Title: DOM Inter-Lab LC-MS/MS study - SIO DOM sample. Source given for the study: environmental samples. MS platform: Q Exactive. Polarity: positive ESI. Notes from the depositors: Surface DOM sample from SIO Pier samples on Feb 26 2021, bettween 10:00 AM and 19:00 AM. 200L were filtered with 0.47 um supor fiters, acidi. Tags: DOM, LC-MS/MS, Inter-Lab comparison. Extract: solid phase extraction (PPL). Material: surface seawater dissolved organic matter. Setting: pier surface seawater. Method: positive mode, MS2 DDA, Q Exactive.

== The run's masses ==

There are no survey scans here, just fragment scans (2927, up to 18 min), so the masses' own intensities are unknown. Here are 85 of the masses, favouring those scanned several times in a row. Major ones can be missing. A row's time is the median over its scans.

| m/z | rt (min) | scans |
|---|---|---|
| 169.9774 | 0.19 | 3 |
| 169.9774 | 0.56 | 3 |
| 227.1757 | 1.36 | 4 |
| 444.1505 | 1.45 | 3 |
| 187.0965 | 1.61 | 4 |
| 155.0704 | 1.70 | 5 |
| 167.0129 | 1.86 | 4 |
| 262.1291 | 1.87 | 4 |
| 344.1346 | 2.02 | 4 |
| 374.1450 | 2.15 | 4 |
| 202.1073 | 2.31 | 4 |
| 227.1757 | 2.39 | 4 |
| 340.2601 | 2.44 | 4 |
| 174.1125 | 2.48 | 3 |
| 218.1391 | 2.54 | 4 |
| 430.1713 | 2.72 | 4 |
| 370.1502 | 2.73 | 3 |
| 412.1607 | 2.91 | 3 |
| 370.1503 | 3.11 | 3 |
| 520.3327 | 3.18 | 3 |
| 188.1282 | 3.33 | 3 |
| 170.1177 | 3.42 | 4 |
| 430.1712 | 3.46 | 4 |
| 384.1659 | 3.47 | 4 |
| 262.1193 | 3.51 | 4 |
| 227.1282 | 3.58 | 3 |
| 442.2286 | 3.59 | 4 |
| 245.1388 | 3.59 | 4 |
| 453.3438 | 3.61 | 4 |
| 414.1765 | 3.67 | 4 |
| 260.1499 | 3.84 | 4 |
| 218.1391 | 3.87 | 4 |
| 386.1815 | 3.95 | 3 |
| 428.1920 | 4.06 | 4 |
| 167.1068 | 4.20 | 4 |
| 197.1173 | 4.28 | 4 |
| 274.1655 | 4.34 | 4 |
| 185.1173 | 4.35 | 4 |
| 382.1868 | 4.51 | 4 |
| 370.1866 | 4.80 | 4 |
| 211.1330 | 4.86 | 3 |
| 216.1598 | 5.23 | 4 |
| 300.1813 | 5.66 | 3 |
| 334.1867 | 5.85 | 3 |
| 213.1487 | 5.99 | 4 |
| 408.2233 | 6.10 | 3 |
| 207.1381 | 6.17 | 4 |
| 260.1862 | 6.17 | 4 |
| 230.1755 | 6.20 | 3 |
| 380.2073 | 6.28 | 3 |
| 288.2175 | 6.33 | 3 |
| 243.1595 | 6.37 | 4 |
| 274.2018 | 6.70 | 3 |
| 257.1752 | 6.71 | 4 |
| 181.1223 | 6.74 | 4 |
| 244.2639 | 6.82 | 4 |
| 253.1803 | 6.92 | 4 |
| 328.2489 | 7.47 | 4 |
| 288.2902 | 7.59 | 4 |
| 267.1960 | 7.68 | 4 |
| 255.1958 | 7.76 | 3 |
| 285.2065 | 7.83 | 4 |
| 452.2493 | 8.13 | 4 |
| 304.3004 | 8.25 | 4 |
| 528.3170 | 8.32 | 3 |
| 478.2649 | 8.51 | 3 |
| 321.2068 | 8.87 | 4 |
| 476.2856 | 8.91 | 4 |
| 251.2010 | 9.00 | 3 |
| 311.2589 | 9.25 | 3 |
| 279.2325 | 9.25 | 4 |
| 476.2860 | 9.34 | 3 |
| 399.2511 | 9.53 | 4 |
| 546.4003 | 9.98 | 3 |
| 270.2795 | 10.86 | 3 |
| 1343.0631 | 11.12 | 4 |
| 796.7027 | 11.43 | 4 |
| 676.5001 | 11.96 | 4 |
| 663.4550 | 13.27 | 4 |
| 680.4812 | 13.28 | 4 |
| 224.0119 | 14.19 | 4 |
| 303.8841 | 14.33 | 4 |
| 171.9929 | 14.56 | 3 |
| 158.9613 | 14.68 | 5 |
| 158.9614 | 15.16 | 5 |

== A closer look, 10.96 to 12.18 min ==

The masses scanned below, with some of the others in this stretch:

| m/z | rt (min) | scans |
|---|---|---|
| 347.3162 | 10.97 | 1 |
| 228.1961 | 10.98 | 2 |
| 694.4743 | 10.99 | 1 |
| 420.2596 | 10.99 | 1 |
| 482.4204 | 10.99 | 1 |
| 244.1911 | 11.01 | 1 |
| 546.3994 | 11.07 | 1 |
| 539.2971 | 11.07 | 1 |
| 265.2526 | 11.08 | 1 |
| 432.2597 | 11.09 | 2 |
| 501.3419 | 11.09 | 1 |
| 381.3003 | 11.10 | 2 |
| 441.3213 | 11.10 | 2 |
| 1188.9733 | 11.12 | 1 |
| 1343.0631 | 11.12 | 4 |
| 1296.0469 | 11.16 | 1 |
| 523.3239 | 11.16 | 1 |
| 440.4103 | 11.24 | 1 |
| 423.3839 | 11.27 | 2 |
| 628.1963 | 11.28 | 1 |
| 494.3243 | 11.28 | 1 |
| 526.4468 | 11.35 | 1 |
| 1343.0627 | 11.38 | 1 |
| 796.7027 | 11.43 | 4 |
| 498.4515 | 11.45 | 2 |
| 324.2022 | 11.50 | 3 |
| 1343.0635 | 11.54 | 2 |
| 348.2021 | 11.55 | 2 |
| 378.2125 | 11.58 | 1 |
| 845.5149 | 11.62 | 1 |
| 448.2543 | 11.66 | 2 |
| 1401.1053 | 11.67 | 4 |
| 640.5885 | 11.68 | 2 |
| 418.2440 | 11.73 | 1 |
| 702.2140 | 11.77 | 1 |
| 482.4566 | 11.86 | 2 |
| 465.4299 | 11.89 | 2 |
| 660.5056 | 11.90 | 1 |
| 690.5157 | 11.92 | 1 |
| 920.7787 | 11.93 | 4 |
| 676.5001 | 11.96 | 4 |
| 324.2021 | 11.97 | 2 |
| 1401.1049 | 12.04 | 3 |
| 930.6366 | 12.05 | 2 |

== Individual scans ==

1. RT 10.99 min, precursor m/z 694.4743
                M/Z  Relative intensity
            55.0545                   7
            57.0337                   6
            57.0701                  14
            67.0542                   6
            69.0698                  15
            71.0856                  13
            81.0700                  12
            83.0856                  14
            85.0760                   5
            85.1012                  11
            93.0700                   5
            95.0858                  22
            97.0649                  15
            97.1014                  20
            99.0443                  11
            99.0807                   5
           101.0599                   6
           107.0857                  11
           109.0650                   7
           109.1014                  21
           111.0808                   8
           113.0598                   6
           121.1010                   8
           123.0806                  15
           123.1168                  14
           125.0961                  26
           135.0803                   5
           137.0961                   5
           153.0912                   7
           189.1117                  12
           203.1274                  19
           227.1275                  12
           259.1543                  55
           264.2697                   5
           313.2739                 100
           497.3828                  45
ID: Ranked ion formulas (unconfirmed): C35H68NO12+, score 0.53. Top candidate: [M+NH4]+ of C35H64O12. Under C35H68NO12+: fragment formulas: 497.3828 C29H53O6+, 313.2739 C19H37O3+, 264.2697 C18H34N+, 259.1543 C13H23O5+, 227.1275 C12H19O4+, 203.1274 C10H19O4+, 189.1117 C9H17O4+, 153.0912 C9H13O2+, 137.0961 C9H13O+, 135.0803 C9H11O+, 125.0961 C8H13O+, 123.1168 C9H15+, 113.0598 C6H9O2+, 111.0808 C7H11O+, 109.1014 C8H13+, 109.0650 C7H9O+, 107.0857 C8H11+, 101.0599 C5H9O2+, 99.0807 C6H11O+, 99.0443 C5H7O2+, 97.1014 C7H13+, 97.0649 C6H9O+, 95.0858 C7H11+, 93.0700 C7H9+, 85.1012 C6H13+, 83.0856 C6H11+, 81.0700 C6H9+, 71.0856 C5H11+, 69.0698 C5H9+, 67.0542 C5H7+, 57.0701 C4H9+, 57.0337 C3H5O+, 55.0545 C4H7+.

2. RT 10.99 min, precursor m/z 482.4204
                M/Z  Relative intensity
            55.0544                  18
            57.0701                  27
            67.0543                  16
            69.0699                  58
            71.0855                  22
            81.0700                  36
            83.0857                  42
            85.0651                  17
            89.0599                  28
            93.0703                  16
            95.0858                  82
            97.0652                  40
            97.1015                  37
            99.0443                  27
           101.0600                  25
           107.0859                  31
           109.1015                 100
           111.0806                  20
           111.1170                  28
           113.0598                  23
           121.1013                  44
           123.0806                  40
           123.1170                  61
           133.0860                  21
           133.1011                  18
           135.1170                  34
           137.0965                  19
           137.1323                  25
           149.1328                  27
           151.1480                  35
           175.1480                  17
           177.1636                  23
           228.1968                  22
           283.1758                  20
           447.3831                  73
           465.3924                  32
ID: Precursor loses NH3 to 465.3924, H2O + NH3 to 447.3831. Small ions: 151.1480 C11H19+, 149.1328 C11H17+, 137.1323 C10H17+, 137.0965 C9H13O+, 135.1170 C10H15+, 133.1011 C10H13+, 133.0860 C6H13O3+, 123.1170 C9H15+, 113.0598 C6H9O2+, 111.1170 C8H15+, 111.0806 C7H11O+, 109.1015 C8H13+, 107.0859 C8H11+, 101.0600 C5H9O2+, 99.0443 C5H7O2+, 97.1015 C7H13+, 97.0652 C6H9O+, 95.0858 C7H11+, 93.0703 C7H9+, 89.0599 C4H9O2+, 85.0651 C5H9O+, 83.0857 C6H11+, 81.0700 C6H9+, 71.0855 C5H11+, 69.0699 C5H9+, 67.0543 C5H7+, 57.0701 C4H9+, 55.0544 C4H7+. Often a marker: 133.0860 (polyethylene glycol unit), 89.0599 (polyethylene glycol unit); isomers are possible.

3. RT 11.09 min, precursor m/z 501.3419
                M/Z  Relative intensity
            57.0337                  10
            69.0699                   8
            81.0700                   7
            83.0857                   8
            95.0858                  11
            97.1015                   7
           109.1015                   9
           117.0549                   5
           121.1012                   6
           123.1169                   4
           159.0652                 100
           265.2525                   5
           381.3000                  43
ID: C27H49O8+; most likely C27H48O8 as [M+H]+. No structure assigned.
Annotated peaks:
  381.3000: C23H41O4+
  265.2525: C18H33O+
  159.0652: C7H11O4+
  123.1169: C9H15+
  117.0549: C5H9O3+
  109.1015: C8H13+
  97.1015: C7H13+
  95.0858: C7H11+
  83.0857: C6H11+
  81.0700: C6H9+
  69.0699: C5H9+
  57.0337: C3H5O+

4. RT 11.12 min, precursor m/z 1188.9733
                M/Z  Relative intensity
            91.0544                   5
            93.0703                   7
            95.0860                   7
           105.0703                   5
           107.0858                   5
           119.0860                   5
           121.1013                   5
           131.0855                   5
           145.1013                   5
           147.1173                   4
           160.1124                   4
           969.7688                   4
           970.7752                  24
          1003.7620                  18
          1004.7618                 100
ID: Small ions: 119.0860 C9H11+, 107.0858 C8H11+, 95.0860 C7H11+, 93.0703 C7H9+, 91.0544 C7H7+.

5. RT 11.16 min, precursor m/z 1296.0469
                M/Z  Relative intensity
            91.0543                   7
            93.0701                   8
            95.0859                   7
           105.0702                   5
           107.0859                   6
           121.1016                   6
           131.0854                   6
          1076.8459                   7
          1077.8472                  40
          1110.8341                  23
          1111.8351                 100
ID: Small ions: 131.0854 C10H11+, 107.0859 C8H11+, 95.0859 C7H11+, 93.0701 C7H9+, 91.0543 C7H7+.

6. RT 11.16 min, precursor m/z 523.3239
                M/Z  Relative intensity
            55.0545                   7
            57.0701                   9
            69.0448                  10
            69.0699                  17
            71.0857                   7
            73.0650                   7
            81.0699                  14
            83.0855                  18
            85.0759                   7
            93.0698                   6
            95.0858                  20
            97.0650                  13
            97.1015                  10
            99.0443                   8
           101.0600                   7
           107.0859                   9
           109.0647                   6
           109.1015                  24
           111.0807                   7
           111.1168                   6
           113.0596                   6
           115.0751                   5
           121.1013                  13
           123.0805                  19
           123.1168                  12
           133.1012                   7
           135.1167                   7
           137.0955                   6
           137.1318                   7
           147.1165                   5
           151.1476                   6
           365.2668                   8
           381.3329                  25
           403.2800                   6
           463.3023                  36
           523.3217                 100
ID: Elutes with scan 3, and together they fit one molecule, C27H48O8, as [M+H]+ there and [M+Na]+ here. That would make the ion C27H48NaO8+.
Annotated peaks:
  523.3217: precursor
  463.3023: C25H44NaO6+ (loss of C2H4O2)
  365.2668: C20H38NaO4+
  151.1476: C11H19+
  147.1165: C11H15+
  137.1318: C10H17+
  137.0955: C9H13O+
  135.1167: C10H15+
  133.1012: C10H13+
  123.1168: C9H15+
  115.0751: C6H11O2+
  113.0596: C6H9O2+
  111.1168: C8H15+
  111.0807: C7H11O+
  109.1015: C8H13+
  109.0647: C7H9O+
  107.0859: C8H11+
  101.0600: C5H9O2+
  99.0443: C5H7O2+
  97.1015: C7H13+
  97.0650: C6H9O+
  95.0858: C7H11+
  93.0698: C7H9+
  83.0855: C6H11+
  81.0699: C6H9+
  73.0650: C4H9O+
  71.0857: C5H11+
  69.0699: C5H9+
  57.0701: C4H9+
  55.0545: C4H7+

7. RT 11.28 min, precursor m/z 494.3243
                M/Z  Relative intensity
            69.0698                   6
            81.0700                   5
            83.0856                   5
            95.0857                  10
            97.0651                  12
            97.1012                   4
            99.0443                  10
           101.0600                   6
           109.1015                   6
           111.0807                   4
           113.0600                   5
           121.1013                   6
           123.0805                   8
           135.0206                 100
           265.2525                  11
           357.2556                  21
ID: Ranked ion formulas (unconfirmed): C24H49NO7P+, score 0.73. Top candidate: [M+H]+ of C24H48NO7P. Under C24H49NO7P+: assigned product ions: 357.2556 C20H38O3P+, 265.2525 C18H33O+, 135.0206 C4H8O3P+, 113.0600 C6H9O2+, 111.0807 C7H11O+, 109.1015 C8H13+, 101.0600 C5H9O2+, 99.0443 C5H7O2+, 97.1012 C7H13+, 97.0651 C6H9O+, 95.0857 C7H11+, 83.0856 C6H11+, 81.0700 C6H9+, 69.0698 C5H9+.

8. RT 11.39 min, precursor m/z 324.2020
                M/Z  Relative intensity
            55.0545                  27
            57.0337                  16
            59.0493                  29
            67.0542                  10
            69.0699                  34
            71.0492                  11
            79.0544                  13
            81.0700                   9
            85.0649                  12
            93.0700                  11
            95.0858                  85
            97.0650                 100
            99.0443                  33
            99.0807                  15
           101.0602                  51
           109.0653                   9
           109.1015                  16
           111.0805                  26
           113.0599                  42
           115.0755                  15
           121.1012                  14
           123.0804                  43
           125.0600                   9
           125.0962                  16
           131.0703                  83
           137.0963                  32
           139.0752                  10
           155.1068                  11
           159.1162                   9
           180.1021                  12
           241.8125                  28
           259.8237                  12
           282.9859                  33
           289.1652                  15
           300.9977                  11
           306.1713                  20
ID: C14H30NO7+; most likely C14H26O7 as [M+NH4]+. No structure assigned.
Annotated peaks:
  289.1652: C14H25O6+ (loss of H2O + NH3)
  159.1162: C12H15+
  155.1068: C9H15O2+
  139.0752: C8H11O2+
  137.0963: C9H13O+
  131.0703: C6H11O3+
  125.0962: C8H13O+
  125.0600: C7H9O2+
  115.0755: C6H11O2+
  113.0599: C6H9O2+
  111.0805: C7H11O+
  109.1015: C8H13+
  109.0653: C7H9O+
  101.0602: C5H9O2+
  99.0807: C6H11O+
  99.0443: C5H7O2+
  97.0650: C6H9O+
  95.0858: C7H11+
  93.0700: C7H9+
  85.0649: C5H9O+
  81.0700: C6H9+
  79.0544: C6H7+
  71.0492: C4H7O+
  69.0699: C5H9+
  67.0542: C5H7+
  59.0493: C3H7O+
  57.0337: C3H5O+
  55.0545: C4H7+

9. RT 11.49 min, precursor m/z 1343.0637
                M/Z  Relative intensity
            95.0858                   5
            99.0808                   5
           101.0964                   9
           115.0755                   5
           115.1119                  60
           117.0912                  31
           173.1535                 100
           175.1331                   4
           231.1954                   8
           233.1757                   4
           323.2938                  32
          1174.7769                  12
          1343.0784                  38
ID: Small ions: 117.0912 C6H13O2+, 115.1119 C7H15O+, 101.0964 C6H13O+, 95.0858 C7H11+.

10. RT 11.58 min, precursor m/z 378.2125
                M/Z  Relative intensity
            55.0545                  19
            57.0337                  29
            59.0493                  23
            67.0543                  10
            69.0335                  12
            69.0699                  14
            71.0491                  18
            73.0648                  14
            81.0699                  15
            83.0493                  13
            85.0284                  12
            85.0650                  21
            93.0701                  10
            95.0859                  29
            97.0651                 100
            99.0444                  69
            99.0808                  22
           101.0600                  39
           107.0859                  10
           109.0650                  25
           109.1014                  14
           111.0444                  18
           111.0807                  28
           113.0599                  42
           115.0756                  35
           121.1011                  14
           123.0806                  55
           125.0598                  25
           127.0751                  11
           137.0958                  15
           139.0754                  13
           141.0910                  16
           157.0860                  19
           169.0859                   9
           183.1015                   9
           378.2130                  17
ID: Ion formula probably C17H32NO8+.
Annotated peaks:
  378.2130: precursor
  183.1015: C10H15O3+
  169.0859: C9H13O3+
  157.0860: C8H13O3+
  141.0910: C8H13O2+
  139.0754: C8H11O2+
  137.0958: C9H13O+
  127.0751: C7H11O2+
  125.0598: C7H9O2+
  115.0756: C6H11O2+
  113.0599: C6H9O2+
  111.0807: C7H11O+
  111.0444: C6H7O2+
  109.1014: C8H13+
  109.0650: C7H9O+
  107.0859: C8H11+
  101.0600: C5H9O2+
  99.0808: C6H11O+
  99.0444: C5H7O2+
  97.0651: C6H9O+
  95.0859: C7H11+
  93.0701: C7H9+
  85.0650: C5H9O+
  85.0284: C4H5O2+
  83.0493: C5H7O+
  81.0699: C6H9+
  73.0648: C4H9O+
  71.0491: C4H7O+
  69.0699: C5H9+
  69.0335: C4H5O+
  67.0543: C5H7+
  59.0493: C3H7O+
  57.0337: C3H5O+
  55.0545: C4H7+

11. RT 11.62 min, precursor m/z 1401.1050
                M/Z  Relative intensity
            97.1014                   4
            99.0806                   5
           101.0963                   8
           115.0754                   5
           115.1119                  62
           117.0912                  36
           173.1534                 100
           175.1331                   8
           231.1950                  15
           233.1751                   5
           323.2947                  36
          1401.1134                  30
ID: Small ions: 117.0912 C6H13O2+, 115.1119 C7H15O+, 115.0754 C6H11O2+, 101.0963 C6H13O+.

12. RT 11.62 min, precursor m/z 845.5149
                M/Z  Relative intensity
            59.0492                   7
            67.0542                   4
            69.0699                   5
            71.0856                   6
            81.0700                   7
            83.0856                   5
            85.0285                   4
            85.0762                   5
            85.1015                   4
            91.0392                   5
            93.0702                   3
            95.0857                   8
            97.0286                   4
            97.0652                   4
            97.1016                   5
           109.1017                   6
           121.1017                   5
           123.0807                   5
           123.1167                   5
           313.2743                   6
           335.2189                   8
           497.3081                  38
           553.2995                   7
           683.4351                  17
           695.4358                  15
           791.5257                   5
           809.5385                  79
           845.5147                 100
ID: Precursor loses HCl to 809.5385. Small ions: 123.1167 C9H15+, 109.1017 C8H13+, 97.1016 C7H13+, 97.0652 C6H9O+, 95.0857 C7H11+, 91.0392 C3H7O3+, 85.0762 C4H9N2+, 85.0285 C4H5O2+, 83.0856 C6H11+, 81.0700 C6H9+, 71.0856 C5H11+, 69.0699 C5H9+, 67.0542 C5H7+, 59.0492 C3H7O+.

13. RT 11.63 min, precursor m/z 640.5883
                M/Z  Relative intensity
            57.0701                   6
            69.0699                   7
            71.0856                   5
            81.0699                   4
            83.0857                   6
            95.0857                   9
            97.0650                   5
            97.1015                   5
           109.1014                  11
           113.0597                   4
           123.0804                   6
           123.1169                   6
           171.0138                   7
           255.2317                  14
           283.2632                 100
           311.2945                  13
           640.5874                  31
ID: Ion formula probably C39H78NO5+.
Annotated peaks:
  640.5874: precursor
  311.2945: C20H39O2+
  283.2632: C18H35O2+
  255.2317: C16H31O2+
  123.1169: C9H15+
  113.0597: C6H9O2+
  109.1014: C8H13+
  97.1015: C7H13+
  97.0650: C6H9O+
  95.0857: C7H11+
  83.0857: C6H11+
  81.0699: C6H9+
  71.0856: C5H11+
  69.0699: C5H9+
  57.0701: C4H9+

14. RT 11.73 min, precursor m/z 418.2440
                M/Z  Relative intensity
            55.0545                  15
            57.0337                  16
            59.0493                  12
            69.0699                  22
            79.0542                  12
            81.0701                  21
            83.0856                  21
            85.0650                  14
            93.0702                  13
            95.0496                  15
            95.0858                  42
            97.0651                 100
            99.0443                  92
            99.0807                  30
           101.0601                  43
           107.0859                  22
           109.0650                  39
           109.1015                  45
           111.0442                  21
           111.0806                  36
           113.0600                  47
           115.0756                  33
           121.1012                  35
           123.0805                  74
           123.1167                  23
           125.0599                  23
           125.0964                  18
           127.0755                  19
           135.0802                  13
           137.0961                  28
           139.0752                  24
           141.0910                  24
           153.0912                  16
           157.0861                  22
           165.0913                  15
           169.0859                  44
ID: Ion formula probably C20H36NO8+.
Annotated peaks:
  169.0859: C9H13O3+
  165.0913: C10H13O2+
  157.0861: C8H13O3+
  153.0912: C9H13O2+
  141.0910: C8H13O2+
  139.0752: C8H11O2+
  137.0961: C9H13O+
  135.0802: C9H11O+
  127.0755: C7H11O2+
  125.0964: C8H13O+
  125.0599: C7H9O2+
  123.1167: C9H15+
  115.0756: C6H11O2+
  113.0600: C6H9O2+
  111.0806: C7H11O+
  111.0442: C6H7O2+
  109.1015: C8H13+
  109.0650: C7H9O+
  107.0859: C8H11+
  101.0601: C5H9O2+
  99.0807: C6H11O+
  99.0443: C5H7O2+
  97.0651: C6H9O+
  95.0858: C7H11+
  95.0496: C6H7O+
  93.0702: C7H9+
  85.0650: C5H9O+
  83.0856: C6H11+
  81.0701: C6H9+
  79.0542: C6H7+
  69.0699: C5H9+
  59.0493: C3H7O+
  57.0337: C3H5O+
  55.0545: C4H7+

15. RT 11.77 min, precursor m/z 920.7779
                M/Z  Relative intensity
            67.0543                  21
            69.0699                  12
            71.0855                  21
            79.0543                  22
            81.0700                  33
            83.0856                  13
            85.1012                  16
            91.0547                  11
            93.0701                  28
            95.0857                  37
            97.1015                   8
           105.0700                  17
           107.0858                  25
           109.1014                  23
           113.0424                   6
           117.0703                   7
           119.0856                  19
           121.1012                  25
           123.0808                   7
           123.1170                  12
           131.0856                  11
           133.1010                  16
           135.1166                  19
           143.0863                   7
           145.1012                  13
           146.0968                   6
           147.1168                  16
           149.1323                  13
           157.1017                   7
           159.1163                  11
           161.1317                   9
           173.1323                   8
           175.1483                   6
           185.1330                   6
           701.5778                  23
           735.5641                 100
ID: Small ions: 173.1323 C13H17+, 157.1017 C12H13+, 149.1323 C11H17+, 147.1168 C11H15+, 146.0968 C10H12N+, 145.1012 C11H13+, 143.0863 C11H11+, 135.1166 C10H15+, 133.1010 C10H13+, 131.0856 C10H11+, 123.1170 C9H15+, 119.0856 C9H11+, 117.0703 C9H9+, 109.1014 C8H13+, 107.0858 C8H11+, 105.0700 C8H9+, 97.1015 C7H13+, 95.0857 C7H11+, 93.0701 C7H9+, 91.0547 C7H7+, 85.1012 C6H13+, 83.0856 C6H11+, 81.0700 C6H9+, 79.0543 C6H7+, 71.0855 C5H11+, 69.0699 C5H9+, 67.0543 C5H7+.

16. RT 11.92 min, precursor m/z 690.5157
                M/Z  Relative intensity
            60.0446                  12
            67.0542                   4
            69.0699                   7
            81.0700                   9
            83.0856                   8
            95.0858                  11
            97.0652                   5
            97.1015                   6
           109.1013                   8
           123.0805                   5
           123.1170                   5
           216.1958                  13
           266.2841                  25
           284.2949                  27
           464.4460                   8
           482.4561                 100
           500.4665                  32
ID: Probably HexCer 31:1;O4, C37H71NO10, as [M+H]+.
Annotated peaks:
  500.4665: C30H62NO4+
  482.4561: C30H60NO3+
  464.4460: C30H58NO2+
  284.2949: C18H38NO+
  266.2841: C18H36N+
  216.1958: C12H26NO2+
  123.1170: C9H15+
  109.1013: C8H13+
  97.1015: C7H13+
  97.0652: C6H9O+
  95.0858: C7H11+
  83.0856: C6H11+
  81.0700: C6H9+
  69.0699: C5H9+
  67.0542: C5H7+
  60.0446: C2H6NO+

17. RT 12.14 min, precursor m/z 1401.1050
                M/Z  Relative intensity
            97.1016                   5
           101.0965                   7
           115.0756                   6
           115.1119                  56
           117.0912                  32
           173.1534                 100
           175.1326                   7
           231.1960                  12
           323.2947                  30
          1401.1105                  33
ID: Small ions: 117.0912 C6H13O2+, 115.1119 C7H15O+, 115.0756 C6H11O2+, 101.0965 C6H13O+.

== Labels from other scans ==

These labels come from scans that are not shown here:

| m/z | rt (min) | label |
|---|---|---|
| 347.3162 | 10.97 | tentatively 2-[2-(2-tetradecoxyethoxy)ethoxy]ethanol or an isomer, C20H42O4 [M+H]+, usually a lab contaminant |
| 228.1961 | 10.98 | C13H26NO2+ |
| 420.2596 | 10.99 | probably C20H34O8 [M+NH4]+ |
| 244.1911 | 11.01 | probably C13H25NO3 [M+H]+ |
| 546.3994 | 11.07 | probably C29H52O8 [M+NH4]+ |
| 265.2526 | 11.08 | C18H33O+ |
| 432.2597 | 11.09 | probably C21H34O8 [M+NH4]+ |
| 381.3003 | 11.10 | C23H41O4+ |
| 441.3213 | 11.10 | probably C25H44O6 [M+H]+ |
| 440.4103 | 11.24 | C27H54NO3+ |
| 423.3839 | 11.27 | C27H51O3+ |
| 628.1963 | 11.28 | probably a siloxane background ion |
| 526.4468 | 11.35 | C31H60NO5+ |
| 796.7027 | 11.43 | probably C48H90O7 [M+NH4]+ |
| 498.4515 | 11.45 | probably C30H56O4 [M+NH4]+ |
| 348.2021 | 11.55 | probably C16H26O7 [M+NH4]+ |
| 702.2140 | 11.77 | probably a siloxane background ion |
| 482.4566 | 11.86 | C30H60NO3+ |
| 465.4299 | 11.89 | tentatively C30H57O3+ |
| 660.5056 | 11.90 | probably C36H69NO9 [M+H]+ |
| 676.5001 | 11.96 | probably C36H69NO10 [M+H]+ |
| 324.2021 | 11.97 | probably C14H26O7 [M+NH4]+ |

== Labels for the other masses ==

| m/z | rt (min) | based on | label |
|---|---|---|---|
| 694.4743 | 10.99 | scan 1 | not assigned |
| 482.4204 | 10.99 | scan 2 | not assigned |
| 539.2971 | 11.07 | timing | probably [M+K]+ of the molecule that gives 501.3419 (C27H48O8) |
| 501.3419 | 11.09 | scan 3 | probably C27H48O8 [M+H]+ |
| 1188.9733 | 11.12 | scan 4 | not assigned |
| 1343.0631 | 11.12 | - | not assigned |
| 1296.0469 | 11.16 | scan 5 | not assigned |
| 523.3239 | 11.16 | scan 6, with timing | probably [M+Na]+ of the molecule that gives 501.3419 (C27H48O8) |
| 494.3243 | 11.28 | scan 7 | not assigned |
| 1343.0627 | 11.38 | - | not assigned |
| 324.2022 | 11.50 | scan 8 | probably C14H26O7 [M+NH4]+ |
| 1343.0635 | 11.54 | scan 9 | not assigned |
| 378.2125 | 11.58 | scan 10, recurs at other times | tentatively C17H32NO8+ (perhaps background, or a peak's tail) |
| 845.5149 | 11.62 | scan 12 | not assigned |
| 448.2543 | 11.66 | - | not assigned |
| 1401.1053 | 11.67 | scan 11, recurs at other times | not assigned (perhaps background, or a peak's tail) |
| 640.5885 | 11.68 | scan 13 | tentatively C39H78NO5+ |
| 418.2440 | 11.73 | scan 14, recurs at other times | tentatively C20H36NO8+ (perhaps background, or a peak's tail) |
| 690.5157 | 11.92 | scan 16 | likely HexCer 31:1;O4, C37H71NO10 [M+H]+ |
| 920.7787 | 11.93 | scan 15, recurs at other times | not assigned (perhaps background, or a peak's tail) |
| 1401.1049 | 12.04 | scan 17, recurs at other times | not assigned (perhaps background, or a peak's tail) |
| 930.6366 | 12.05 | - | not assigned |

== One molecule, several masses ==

- At 11.09 min, 3 masses probably come from one molecule, C27H48O8: 501.3419 [M+H]+, 523.3239 [M+Na]+ and 539.2971 [M+K]+.